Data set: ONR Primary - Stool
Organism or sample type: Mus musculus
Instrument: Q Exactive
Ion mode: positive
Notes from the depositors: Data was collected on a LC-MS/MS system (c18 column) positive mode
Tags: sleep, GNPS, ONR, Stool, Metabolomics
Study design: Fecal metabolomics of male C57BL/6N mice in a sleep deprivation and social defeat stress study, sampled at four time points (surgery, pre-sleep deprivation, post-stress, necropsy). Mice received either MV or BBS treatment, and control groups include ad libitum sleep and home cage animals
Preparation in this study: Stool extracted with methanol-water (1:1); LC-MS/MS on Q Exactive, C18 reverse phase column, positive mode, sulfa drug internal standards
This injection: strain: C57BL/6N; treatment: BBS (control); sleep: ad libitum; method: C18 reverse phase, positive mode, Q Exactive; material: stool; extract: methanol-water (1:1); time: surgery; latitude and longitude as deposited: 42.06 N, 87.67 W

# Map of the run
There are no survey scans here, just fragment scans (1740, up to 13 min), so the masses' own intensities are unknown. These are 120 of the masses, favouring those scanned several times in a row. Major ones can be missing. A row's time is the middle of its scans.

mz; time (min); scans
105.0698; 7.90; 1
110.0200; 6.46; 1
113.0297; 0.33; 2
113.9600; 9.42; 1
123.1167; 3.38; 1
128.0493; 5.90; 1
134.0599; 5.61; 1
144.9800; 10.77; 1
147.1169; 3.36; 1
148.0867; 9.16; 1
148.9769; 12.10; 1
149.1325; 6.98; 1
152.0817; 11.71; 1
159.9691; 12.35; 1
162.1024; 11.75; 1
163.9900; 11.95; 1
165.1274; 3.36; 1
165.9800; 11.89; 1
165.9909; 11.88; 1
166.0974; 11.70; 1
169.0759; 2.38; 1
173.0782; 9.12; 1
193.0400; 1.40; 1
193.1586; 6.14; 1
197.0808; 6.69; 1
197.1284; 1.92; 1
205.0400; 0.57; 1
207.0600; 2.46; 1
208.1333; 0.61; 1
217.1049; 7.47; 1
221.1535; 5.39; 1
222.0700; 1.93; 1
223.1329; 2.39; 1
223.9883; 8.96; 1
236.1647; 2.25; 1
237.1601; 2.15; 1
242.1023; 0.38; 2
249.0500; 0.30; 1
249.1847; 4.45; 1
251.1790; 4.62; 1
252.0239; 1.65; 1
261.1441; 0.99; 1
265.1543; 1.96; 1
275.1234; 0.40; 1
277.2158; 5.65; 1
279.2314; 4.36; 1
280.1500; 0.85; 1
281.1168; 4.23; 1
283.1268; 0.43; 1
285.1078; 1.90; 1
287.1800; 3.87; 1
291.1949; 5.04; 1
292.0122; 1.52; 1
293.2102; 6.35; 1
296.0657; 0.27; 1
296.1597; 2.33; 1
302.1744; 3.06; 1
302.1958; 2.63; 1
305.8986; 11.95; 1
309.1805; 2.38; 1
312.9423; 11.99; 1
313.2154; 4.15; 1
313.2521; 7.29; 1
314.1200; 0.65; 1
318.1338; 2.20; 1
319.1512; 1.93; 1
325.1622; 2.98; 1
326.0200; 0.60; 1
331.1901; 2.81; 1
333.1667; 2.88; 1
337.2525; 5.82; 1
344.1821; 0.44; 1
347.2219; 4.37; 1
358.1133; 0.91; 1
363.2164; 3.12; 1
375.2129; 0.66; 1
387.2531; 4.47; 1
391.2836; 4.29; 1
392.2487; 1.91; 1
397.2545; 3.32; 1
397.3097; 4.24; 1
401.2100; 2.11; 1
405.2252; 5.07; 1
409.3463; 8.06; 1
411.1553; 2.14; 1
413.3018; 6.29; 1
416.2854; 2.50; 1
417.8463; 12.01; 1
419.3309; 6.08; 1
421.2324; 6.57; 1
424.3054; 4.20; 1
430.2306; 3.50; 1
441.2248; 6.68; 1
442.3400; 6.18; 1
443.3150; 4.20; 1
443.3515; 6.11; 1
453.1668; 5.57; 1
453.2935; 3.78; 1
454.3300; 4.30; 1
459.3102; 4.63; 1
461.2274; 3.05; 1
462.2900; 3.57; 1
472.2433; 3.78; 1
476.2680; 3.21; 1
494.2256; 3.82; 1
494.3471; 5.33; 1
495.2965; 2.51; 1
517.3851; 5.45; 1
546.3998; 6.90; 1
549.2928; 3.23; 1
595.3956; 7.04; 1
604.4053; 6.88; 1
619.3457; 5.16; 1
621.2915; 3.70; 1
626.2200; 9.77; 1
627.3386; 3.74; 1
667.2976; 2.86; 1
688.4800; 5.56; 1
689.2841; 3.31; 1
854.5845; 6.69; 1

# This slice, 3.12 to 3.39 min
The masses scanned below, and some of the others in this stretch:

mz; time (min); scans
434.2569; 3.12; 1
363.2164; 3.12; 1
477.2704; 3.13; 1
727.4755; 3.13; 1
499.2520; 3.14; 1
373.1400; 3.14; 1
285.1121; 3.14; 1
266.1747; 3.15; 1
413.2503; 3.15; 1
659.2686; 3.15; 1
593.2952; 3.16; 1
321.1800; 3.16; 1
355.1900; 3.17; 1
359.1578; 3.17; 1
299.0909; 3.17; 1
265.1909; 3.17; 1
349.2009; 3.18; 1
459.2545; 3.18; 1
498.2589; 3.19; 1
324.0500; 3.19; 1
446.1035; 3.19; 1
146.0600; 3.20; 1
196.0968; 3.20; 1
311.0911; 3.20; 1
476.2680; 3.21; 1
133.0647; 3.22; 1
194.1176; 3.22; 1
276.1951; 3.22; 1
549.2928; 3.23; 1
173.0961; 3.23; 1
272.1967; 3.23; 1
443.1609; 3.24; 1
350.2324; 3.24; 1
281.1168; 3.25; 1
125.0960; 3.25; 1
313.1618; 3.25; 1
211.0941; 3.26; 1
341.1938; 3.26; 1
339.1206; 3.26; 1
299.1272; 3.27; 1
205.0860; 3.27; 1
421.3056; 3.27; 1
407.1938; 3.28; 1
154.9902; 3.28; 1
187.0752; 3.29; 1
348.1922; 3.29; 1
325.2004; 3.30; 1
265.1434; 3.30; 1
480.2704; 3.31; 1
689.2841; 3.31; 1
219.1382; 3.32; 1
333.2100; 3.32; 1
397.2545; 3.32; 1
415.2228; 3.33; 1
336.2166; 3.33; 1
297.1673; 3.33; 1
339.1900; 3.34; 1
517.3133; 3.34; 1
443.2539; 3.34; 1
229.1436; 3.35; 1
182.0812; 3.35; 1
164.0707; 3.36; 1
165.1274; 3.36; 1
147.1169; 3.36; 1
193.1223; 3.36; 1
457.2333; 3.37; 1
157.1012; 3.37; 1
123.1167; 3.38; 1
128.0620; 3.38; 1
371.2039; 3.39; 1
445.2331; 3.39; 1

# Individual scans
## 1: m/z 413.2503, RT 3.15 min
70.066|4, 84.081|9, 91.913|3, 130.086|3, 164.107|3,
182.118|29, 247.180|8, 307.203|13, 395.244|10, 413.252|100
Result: Fragments with one fitting formula: 164.107 C10H14NO+, 130.086 C6H12NO2+, 84.081 C5H10N+, 70.066 C4H8N+.

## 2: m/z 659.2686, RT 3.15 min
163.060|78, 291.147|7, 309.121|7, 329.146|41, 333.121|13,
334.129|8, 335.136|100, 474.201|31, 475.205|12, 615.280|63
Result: Ion formula probably C33H40N4NaO9+. Class: Tetrapyrroles and derivatives.
Fragment ions:
  m/z 163.060 C6H11O5+
  m/z 291.147 C17H20N2NaO+
  m/z 309.121 C16H18N2NaO3+
  m/z 333.121 C18H18N2NaO3+
  m/z 334.129 C17H20NO6+
  m/z 615.280 C32H40N4NaO7+ loss of CO2

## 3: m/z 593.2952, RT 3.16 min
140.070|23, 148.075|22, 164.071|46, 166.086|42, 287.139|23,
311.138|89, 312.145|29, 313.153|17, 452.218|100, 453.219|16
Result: Ion C32H41N4O7+, likely [M+H]+ of C32H40N4O7; structure open. Class: Tetrapyrroles and derivatives.
Fragment ions:
  m/z 140.070 C7H10NO2+
  m/z 148.075 C9H10NO+
  m/z 164.071 C9H10NO2+
  m/z 166.086 C9H12NO2+
  m/z 287.139 C16H19N2O3+
  m/z 311.138 C18H19N2O3+
  m/z 312.145 C15H22NO6+
  m/z 313.153 C15H23NO6+•
  m/z 452.218 C25H30N3O5+

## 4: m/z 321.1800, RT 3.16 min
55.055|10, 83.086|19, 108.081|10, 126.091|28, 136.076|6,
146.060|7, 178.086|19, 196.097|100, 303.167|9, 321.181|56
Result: Ion formula probably C17H25N2O4+. A better scan would help confirm this.
Fragment ions:
  m/z 55.055 C4H7+
  m/z 83.086 C6H11+
  m/z 108.081 C7H10N+
  m/z 126.091 C7H12NO+
  m/z 136.076 C8H10NO+
  m/z 146.060 C9H8NO+
  m/z 178.086 C10H12NO2+
  m/z 196.097 C10H14NO3+
  m/z 321.181 C17H25N2O4+ (precursor)

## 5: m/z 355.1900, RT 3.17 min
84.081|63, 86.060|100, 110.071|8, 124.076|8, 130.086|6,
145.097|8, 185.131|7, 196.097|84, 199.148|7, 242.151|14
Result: Fragments with one fitting formula: 145.097 C6H13N2O2+, 130.086 C6H12NO2+, 124.076 C7H10NO+, 110.071 C5H8N3+, 86.060 C4H8NO+, 84.081 C5H10N+.

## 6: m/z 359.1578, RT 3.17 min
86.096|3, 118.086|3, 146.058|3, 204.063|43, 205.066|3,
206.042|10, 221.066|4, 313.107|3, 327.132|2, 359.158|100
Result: Ion formula probably C17H24N2NaO5+.
Fragment ions:
  m/z 86.096 C5H12N+
  m/z 118.086 C5H12NO2+
  m/z 146.058 C7H9NNaO+
  m/z 204.063 C9H11NNaO3+
  m/z 206.042 C8H9NNaO4+
  m/z 327.132 C16H20N2NaO4+ loss of CH4O
  m/z 359.158 C17H24N2NaO5+ (precursor)

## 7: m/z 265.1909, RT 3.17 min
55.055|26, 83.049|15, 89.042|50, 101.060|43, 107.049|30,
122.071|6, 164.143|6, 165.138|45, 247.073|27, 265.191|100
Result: The ion is C15H25N2O2+. A better scan would help confirm this.
Fragment ions:
  m/z 55.055 C4H7+
  m/z 83.049 C5H7O+
  m/z 101.060 C5H9O2+
  m/z 107.049 C7H7O+
  m/z 164.143 C11H18N+
  m/z 165.138 C10H17N2+
  m/z 265.191 C15H25N2O2+ (precursor)
Possible structures (probability):
  Ketobemidone, CCC(=O)C1(c2cccc(O)c2)CCN(C)CC1 as [M+NH4]+, p=0.19
  Methoxetamine, CCNC1(c2cccc(OC)c2)CCCCC1=O as [M+NH4]+, p=0.10
  Sophoranol, O=C1CCCC2C3CCCN4CCCC(O)(CN12)C34 as [M+H]+, p=0.04
  O=C1CCCC2(O)C3CCCN4CCCC(CN12)C34 as [M+H]+, p=0.04
  6.beta.-Hydroxylupanine, O=C1CCCC2C3CC(C4CCCCN4C3)C(O)N12 as [M+H]+, p=0.04
  none of these, p=0.59

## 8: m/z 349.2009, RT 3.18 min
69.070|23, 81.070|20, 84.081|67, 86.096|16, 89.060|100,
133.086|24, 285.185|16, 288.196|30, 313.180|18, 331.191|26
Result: Neutral losses: H2O to 331.191, 2 H2O to 313.180, CH2O2 + H2O to 285.185. Fragments with one fitting formula: 133.086 C6H13O3+, 89.060 C4H9O2+, 86.096 C5H12N+, 84.081 C5H10N+, 81.070 C6H9+, 69.070 C5H9+.

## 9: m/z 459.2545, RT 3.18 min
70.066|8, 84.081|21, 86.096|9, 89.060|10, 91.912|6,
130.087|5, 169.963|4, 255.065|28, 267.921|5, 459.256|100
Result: Fragments with one fitting formula: 130.087 C6H12NO2+, 89.060 C4H9O2+, 86.096 C5H12N+, 84.081 C5H10N+, 70.066 C4H8N+.

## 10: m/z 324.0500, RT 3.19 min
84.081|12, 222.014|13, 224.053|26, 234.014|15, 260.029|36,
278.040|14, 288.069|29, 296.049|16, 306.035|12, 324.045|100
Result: Fragments with one fitting formula: 84.081 C5H10N+.

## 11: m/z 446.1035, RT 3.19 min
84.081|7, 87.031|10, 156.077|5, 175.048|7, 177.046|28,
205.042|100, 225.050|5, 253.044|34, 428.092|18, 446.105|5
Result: Neutral losses: H2O to 428.092. Fragments with one fitting formula: 156.077 C6H10N3O2+, 84.081 C5H10N+.

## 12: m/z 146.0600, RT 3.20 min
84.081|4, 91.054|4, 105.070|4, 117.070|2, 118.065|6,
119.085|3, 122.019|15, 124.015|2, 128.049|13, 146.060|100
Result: The ion is C9H8NO+.

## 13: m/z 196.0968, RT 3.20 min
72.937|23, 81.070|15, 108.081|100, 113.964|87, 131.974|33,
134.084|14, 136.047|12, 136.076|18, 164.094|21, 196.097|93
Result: Ion C10H14NO3+, likely [M+H]+ of C10H13NO3; structure open.

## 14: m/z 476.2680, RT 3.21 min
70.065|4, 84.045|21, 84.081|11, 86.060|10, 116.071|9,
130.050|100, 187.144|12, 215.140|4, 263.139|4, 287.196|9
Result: Fragments with one fitting formula: 130.050 C5H8NO3+, 116.071 C5H10NO2+, 86.060 C4H8NO+, 84.081 C5H10N+, 84.045 C4H6NO+.

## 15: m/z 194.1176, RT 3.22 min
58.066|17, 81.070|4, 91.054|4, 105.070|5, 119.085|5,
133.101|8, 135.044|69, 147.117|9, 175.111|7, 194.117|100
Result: The ion is C11H16NO2+. A better scan would help confirm this.
Fragment ions:
  m/z 58.066 C3H8N+
  m/z 81.070 C6H9+
  m/z 91.054 C7H7+
  m/z 105.070 C8H9+ loss of C3H7NO2
  m/z 119.085 C9H11+ loss of C2H5NO2
  m/z 133.101 C10H13+ loss of CH3NO2
  m/z 135.044 C8H7O2+ loss of C3H9N
  m/z 194.117 C11H16NO2+ (precursor)

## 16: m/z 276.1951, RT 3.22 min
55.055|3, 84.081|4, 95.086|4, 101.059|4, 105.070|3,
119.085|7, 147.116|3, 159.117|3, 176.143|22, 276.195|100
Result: Ion C17H26NO2+, likely [M+H]+ of C17H25NO2; structure open. A better scan would help confirm this.
Fragment ions:
  m/z 55.055 C4H7+
  m/z 84.081 C5H10N+
  m/z 95.086 C7H11+
  m/z 101.059 C5H9O2+
  m/z 105.070 C8H9+
  m/z 119.085 C9H11+
  m/z 147.116 C11H15+
  m/z 159.117 C12H15+
  m/z 176.143 C12H18N+
  m/z 276.195 C17H26NO2+ (precursor)
Possible structures for C17H25NO2 [M+H]+ (probability):
  tert-butyl 2-benzylpiperidine-1-carboxylate, CC(C)(C)OC(=O)N1CCCCC1Cc1ccccc1, p=0.10
  tert-butyl 5-butyl-1,3-dihydroisoindole-2-carboxylate, CCCCc1ccc2c(c1)CN(C(=O)OC(C)(C)C)C2, p=0.05
  none of these, p=0.85

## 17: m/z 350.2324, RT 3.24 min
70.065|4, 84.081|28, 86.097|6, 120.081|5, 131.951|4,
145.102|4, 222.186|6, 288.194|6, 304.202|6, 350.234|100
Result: Ion formula probably C20H32NO4+.
Fragment ions:
  m/z 70.065 C4H8N+
  m/z 84.081 C5H10N+
  m/z 86.097 C5H12N+
  m/z 120.081 C8H10N+
  m/z 145.102 C11H13+
  m/z 222.186 C14H24NO+
  m/z 304.202 C19H28O3+•
  m/z 350.234 C20H32NO4+ (precursor)
Possible structures for C20H31NO4 [M+H]+ (probability):
  C=C1CCC(O)C2(C)CCC3C(CN4CCCC4C(=O)O)COC3C12, p=0.13
  none of these, p=0.87

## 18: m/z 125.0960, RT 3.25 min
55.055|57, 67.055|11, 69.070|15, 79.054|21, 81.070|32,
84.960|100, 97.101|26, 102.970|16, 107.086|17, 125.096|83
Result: Ion C8H13O+, likely [M+H]+ of C8H12O; structure open.
Fragment ions:
  m/z 55.055 C4H7+ loss of C4H6O
  m/z 67.055 C5H7+ loss of C3H6O
  m/z 69.070 C5H9+ loss of C3H4O
  m/z 79.054 C6H7+ loss of C2H6O
  m/z 81.070 C6H9+ loss of C2H4O
  m/z 97.101 C7H13+ loss of CO
  m/z 107.086 C8H11+ loss of H2O
  m/z 125.096 C8H13O+ (precursor)

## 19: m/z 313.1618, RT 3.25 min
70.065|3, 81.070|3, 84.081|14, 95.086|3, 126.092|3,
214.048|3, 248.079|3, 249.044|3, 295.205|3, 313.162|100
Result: Fragments with one fitting formula: 126.092 C7H12NO+, 95.086 C7H11+, 84.081 C5H10N+, 81.070 C6H9+, 70.065 C4H8N+.

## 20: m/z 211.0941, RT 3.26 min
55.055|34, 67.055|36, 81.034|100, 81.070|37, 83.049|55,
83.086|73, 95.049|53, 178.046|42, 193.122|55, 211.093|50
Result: Ion formula probably C9H16NaO4+.
Fragment ions:
  m/z 55.055 C4H7+
  m/z 67.055 C5H7+
  m/z 81.034 C5H5O+
  m/z 81.070 C6H9+
  m/z 83.049 C5H7O+
  m/z 83.086 C6H11+
  m/z 95.049 C6H7O+
  m/z 211.093 C9H16NaO4+ (precursor)
Possible structures for C9H16O4 [M+Na]+ (probability):
  Azelaic acid, O=C(O)CCCCCCCC(=O)O, p=0.27
  Suberic acid monomethyl ester, COC(=O)CCCCCCC(=O)O, p=0.04
  none of these, p=0.69

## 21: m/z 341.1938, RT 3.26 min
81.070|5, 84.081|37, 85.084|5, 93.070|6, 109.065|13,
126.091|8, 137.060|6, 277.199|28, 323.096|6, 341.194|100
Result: Fragments with one fitting formula: 126.091 C7H12NO+, 109.065 C7H9O+, 93.070 C7H9+, 84.081 C5H10N+, 81.070 C6H9+.

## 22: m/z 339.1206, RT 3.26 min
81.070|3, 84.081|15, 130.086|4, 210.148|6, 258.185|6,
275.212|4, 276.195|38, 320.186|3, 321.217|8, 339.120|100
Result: Fragments with one fitting formula: 130.086 C6H12NO2+, 84.081 C5H10N+, 81.070 C6H9+.

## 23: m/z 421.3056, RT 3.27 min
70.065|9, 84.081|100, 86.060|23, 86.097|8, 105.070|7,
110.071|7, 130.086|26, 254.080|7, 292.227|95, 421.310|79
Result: Tentative formulas, best first: C24H41N2O4+ 0.71. Top candidate: [M+H]+ of C24H40N2O4. Under C24H41N2O4+: assigned ions: 292.227 C18H30NO2+, 130.086 C6H12NO2+, 105.070 C8H9+, 86.097 C5H12N+, 86.060 C4H8NO+, 84.081 C5H10N+, 70.065 C4H8N+.

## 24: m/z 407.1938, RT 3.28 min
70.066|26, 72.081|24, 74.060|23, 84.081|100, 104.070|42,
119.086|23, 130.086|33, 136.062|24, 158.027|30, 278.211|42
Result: Fragments with one fitting formula: 136.062 C5H6N5+, 130.086 C6H12NO2+, 119.086 C9H11+, 104.070 C4H10NO2+, 84.081 C5H10N+, 74.060 C3H8NO+, 72.081 C4H10N+, 70.066 C4H8N+.

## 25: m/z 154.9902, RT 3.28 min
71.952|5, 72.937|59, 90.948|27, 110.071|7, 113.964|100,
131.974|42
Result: Reads as inorganic or metal-containing ion.

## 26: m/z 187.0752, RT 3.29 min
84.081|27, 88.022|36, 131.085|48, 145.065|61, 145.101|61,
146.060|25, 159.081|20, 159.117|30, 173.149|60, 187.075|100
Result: Neutral losses: CO to 159.081, C2H2O to 145.065. Fragments with one fitting formula: 131.085 C10H11+, 84.081 C5H10N+.

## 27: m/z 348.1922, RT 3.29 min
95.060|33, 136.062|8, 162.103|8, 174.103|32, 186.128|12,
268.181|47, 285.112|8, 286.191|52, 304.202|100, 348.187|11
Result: Neutral losses: CO2 to 304.202. Tentative formulas, best first: C18H26N3O4+ 0.51. Top candidate: [M+H]+ of C18H25N3O4. Under C18H26N3O4+: assigned ions: 304.202 C17H26N3O2+, 286.191 C17H24N3O+, 268.181 C17H22N3+, 186.128 C13H16N+, 174.103 C10H12N3+, 162.103 C9H12N3+, 95.060 C5H7N2+.

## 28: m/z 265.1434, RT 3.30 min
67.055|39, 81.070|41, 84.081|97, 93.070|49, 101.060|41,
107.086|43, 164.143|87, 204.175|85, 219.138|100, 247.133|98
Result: Neutral losses: H2O to 247.133, CH2O2 to 219.138. Fragments with one fitting formula: 107.086 C8H11+, 101.060 C5H9O2+, 93.070 C7H9+, 84.081 C5H10N+, 81.070 C6H9+, 67.055 C5H7+.

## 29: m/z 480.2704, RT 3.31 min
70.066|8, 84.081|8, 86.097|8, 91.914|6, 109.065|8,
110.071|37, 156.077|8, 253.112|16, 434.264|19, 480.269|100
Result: Neutral losses: CH2O2 to 434.264. Fragments with one fitting formula: 110.071 C5H8N3+, 109.065 C7H9O+, 86.097 C5H12N+, 84.081 C5H10N+, 70.066 C4H8N+.

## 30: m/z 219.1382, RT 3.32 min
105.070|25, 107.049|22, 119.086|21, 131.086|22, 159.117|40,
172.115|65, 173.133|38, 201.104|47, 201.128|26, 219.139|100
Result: The ion is C14H19O2+.
Fragment ions:
  m/z 105.070 C8H9+
  m/z 107.049 C7H7O+
  m/z 119.086 C9H11+
  m/z 131.086 C10H11+ loss of C4H8O2
  m/z 159.117 C12H15+ loss of C2H4O2
  m/z 173.133 C13H17+ loss of CH2O2
  m/z 201.128 C14H17O+ loss of H2O
  m/z 219.139 C14H19O2+ (precursor)

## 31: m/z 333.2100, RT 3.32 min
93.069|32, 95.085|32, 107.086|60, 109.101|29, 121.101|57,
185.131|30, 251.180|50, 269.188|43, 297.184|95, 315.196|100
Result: Fragments with one fitting formula: 121.101 C9H13+, 109.101 C8H13+, 107.086 C8H11+, 95.085 C7H11+, 93.069 C7H9+.

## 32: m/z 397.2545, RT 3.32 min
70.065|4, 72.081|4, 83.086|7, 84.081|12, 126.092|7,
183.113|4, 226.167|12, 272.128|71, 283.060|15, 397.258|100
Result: Fragments with one fitting formula: 126.092 C7H12NO+, 84.081 C5H10N+, 83.086 C6H11+, 72.081 C4H10N+, 70.065 C4H8N+.

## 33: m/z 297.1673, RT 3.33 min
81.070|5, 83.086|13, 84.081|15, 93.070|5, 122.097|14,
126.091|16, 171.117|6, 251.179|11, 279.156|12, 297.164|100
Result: Neutral losses: H2O to 279.156. Fragments with one fitting formula: 171.117 C13H15+, 126.091 C7H12NO+, 122.097 C8H12N+, 93.070 C7H9+, 84.081 C5H10N+, 83.086 C6H11+, 81.070 C6H9+.

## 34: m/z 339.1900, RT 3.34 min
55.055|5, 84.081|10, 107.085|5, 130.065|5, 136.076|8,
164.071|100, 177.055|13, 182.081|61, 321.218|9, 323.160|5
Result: Fragments with one fitting formula: 136.076 C8H10NO+, 130.065 C9H8N+, 84.081 C5H10N+, 55.055 C4H7+. Tentative formulas, best first: C17H27N2O5+ 0.42.

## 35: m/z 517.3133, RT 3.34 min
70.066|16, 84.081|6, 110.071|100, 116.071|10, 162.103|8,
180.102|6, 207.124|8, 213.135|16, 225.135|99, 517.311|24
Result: Fragments with one fitting formula: 162.103 C9H12N3+, 116.071 C5H10NO2+, 110.071 C5H8N3+, 84.081 C5H10N+, 70.066 C4H8N+. Tentative formulas, best first: C26H41N6O5+ 0.15.

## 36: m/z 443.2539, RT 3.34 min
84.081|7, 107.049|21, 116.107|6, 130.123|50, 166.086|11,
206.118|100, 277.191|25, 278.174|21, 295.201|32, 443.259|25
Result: Ion C25H35N2O5+, likely [M+H]+ of C25H34N2O5; structure open.
Fragment ions:
  m/z 84.081 C5H10N+
  m/z 107.049 C7H7O+
  m/z 116.107 C6H14NO+
  m/z 130.123 C7H16NO+
  m/z 166.086 C9H12NO2+
  m/z 206.118 C12H16NO2+
  m/z 277.191 C16H25N2O2+
  m/z 295.201 C16H27N2O3+
  m/z 443.259 C25H35N2O5+ (precursor)
Possible structures for C25H34N2O5 [M+H]+ (probability):
  O=C(CCc1ccc(O)cc1)NCCCN(CCCCO)C(=O)CCc1ccc(O)cc1 (in silico), p=0.18
  none of these, p=0.82

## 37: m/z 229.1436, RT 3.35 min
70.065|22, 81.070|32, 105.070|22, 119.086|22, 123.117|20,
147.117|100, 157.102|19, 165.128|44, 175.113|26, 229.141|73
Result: Neutral losses: 3 H2O to 175.113, CH2O2 + H2O to 165.128. Fragments with one fitting formula: 165.128 C11H17O+, 123.117 C9H15+, 81.070 C6H9+, 70.065 C4H8N+.

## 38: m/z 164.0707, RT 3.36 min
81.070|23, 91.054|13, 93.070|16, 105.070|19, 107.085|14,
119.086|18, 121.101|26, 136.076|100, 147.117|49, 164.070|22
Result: Ion formula probably C9H10NO2+.
Fragment ions:
  m/z 81.070 C6H9+ loss of C3HNO2
  m/z 91.054 C7H7+ loss of C2H3NO2
  m/z 93.070 C7H9+ loss of C2HNO2
  m/z 105.070 C8H9+ loss of CHNO2
  m/z 136.076 C8H10NO+ loss of CO
  m/z 164.070 C9H10NO2+ (precursor)

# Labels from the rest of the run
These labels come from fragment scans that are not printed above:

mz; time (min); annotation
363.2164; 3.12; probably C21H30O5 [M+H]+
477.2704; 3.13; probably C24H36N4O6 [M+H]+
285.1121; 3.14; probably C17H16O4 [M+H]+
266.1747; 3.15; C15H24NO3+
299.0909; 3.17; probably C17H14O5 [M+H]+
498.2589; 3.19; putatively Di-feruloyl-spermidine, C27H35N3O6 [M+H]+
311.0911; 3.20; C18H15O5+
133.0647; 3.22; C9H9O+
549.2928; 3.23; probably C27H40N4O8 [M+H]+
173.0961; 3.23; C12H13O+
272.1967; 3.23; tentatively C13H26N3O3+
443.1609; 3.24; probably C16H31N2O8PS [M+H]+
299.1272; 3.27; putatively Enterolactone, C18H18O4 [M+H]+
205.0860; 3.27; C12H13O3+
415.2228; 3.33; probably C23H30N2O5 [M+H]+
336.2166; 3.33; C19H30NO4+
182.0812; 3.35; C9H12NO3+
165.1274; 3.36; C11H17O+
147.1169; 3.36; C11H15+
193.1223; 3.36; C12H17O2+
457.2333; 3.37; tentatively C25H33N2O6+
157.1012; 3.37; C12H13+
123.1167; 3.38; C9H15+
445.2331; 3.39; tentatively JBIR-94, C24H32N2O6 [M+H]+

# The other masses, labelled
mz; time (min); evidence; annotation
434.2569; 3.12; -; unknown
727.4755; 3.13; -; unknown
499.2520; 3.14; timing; probably [M+Na]+ of the molecule that gives 477.2704 (C24H36N4O6)
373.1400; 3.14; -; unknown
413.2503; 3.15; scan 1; unknown
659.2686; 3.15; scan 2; tentatively C33H40N4NaO9+
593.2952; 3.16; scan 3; probably C32H40N4O7 [M+H]+
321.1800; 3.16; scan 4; tentatively C17H25N2O4+
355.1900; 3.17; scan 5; unknown
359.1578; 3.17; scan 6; tentatively C17H24N2NaO5+
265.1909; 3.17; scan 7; probably C15H25N2O2+
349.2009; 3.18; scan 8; unknown
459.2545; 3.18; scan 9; unknown
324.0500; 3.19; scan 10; unknown
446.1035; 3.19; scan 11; unknown
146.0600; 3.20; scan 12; probably C9H8NO+
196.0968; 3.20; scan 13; probably C10H13NO3 [M+H]+
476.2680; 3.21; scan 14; unknown
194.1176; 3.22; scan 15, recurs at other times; probably C11H16NO2+ (perhaps background, or a peak's tail)
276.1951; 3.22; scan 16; probably C17H25NO2 [M+H]+
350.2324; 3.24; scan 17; tentatively C20H32NO4+
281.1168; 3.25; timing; probably [M+H-H2O]+ of the molecule that gives 299.1272 (putatively Enterolactone)
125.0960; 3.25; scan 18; probably C8H12O [M+H]+
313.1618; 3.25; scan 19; unknown
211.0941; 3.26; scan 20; tentatively C9H16NaO4+
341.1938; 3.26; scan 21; unknown
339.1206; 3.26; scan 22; unknown
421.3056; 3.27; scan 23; unknown
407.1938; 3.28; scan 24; unknown
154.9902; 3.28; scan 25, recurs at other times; probably an inorganic or metal-containing ion (perhaps background, or a peak's tail)
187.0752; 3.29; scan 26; unknown
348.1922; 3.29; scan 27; unknown
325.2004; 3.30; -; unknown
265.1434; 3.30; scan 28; unknown
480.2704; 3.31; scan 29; unknown
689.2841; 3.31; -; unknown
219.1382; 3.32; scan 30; C14H19O2+
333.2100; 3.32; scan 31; unknown
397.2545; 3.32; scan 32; unknown
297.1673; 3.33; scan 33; unknown
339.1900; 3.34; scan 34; unknown
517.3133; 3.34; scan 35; unknown
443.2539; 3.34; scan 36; probably C25H34N2O5 [M+H]+
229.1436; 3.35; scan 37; unknown
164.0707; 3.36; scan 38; tentatively C9H10NO2+
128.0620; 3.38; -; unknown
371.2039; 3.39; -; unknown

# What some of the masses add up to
- At 3.13 min, 2 masses probably come from one molecule, C24H36N4O6: 477.2704 [M+H]+ and 499.2520 [M+Na]+.
- At 3.27 min, 2 masses probably come from one molecule, putatively Enterolactone (C18H18O4): 299.1272 [M+H]+ and 281.1168 [M+H-H2O]+.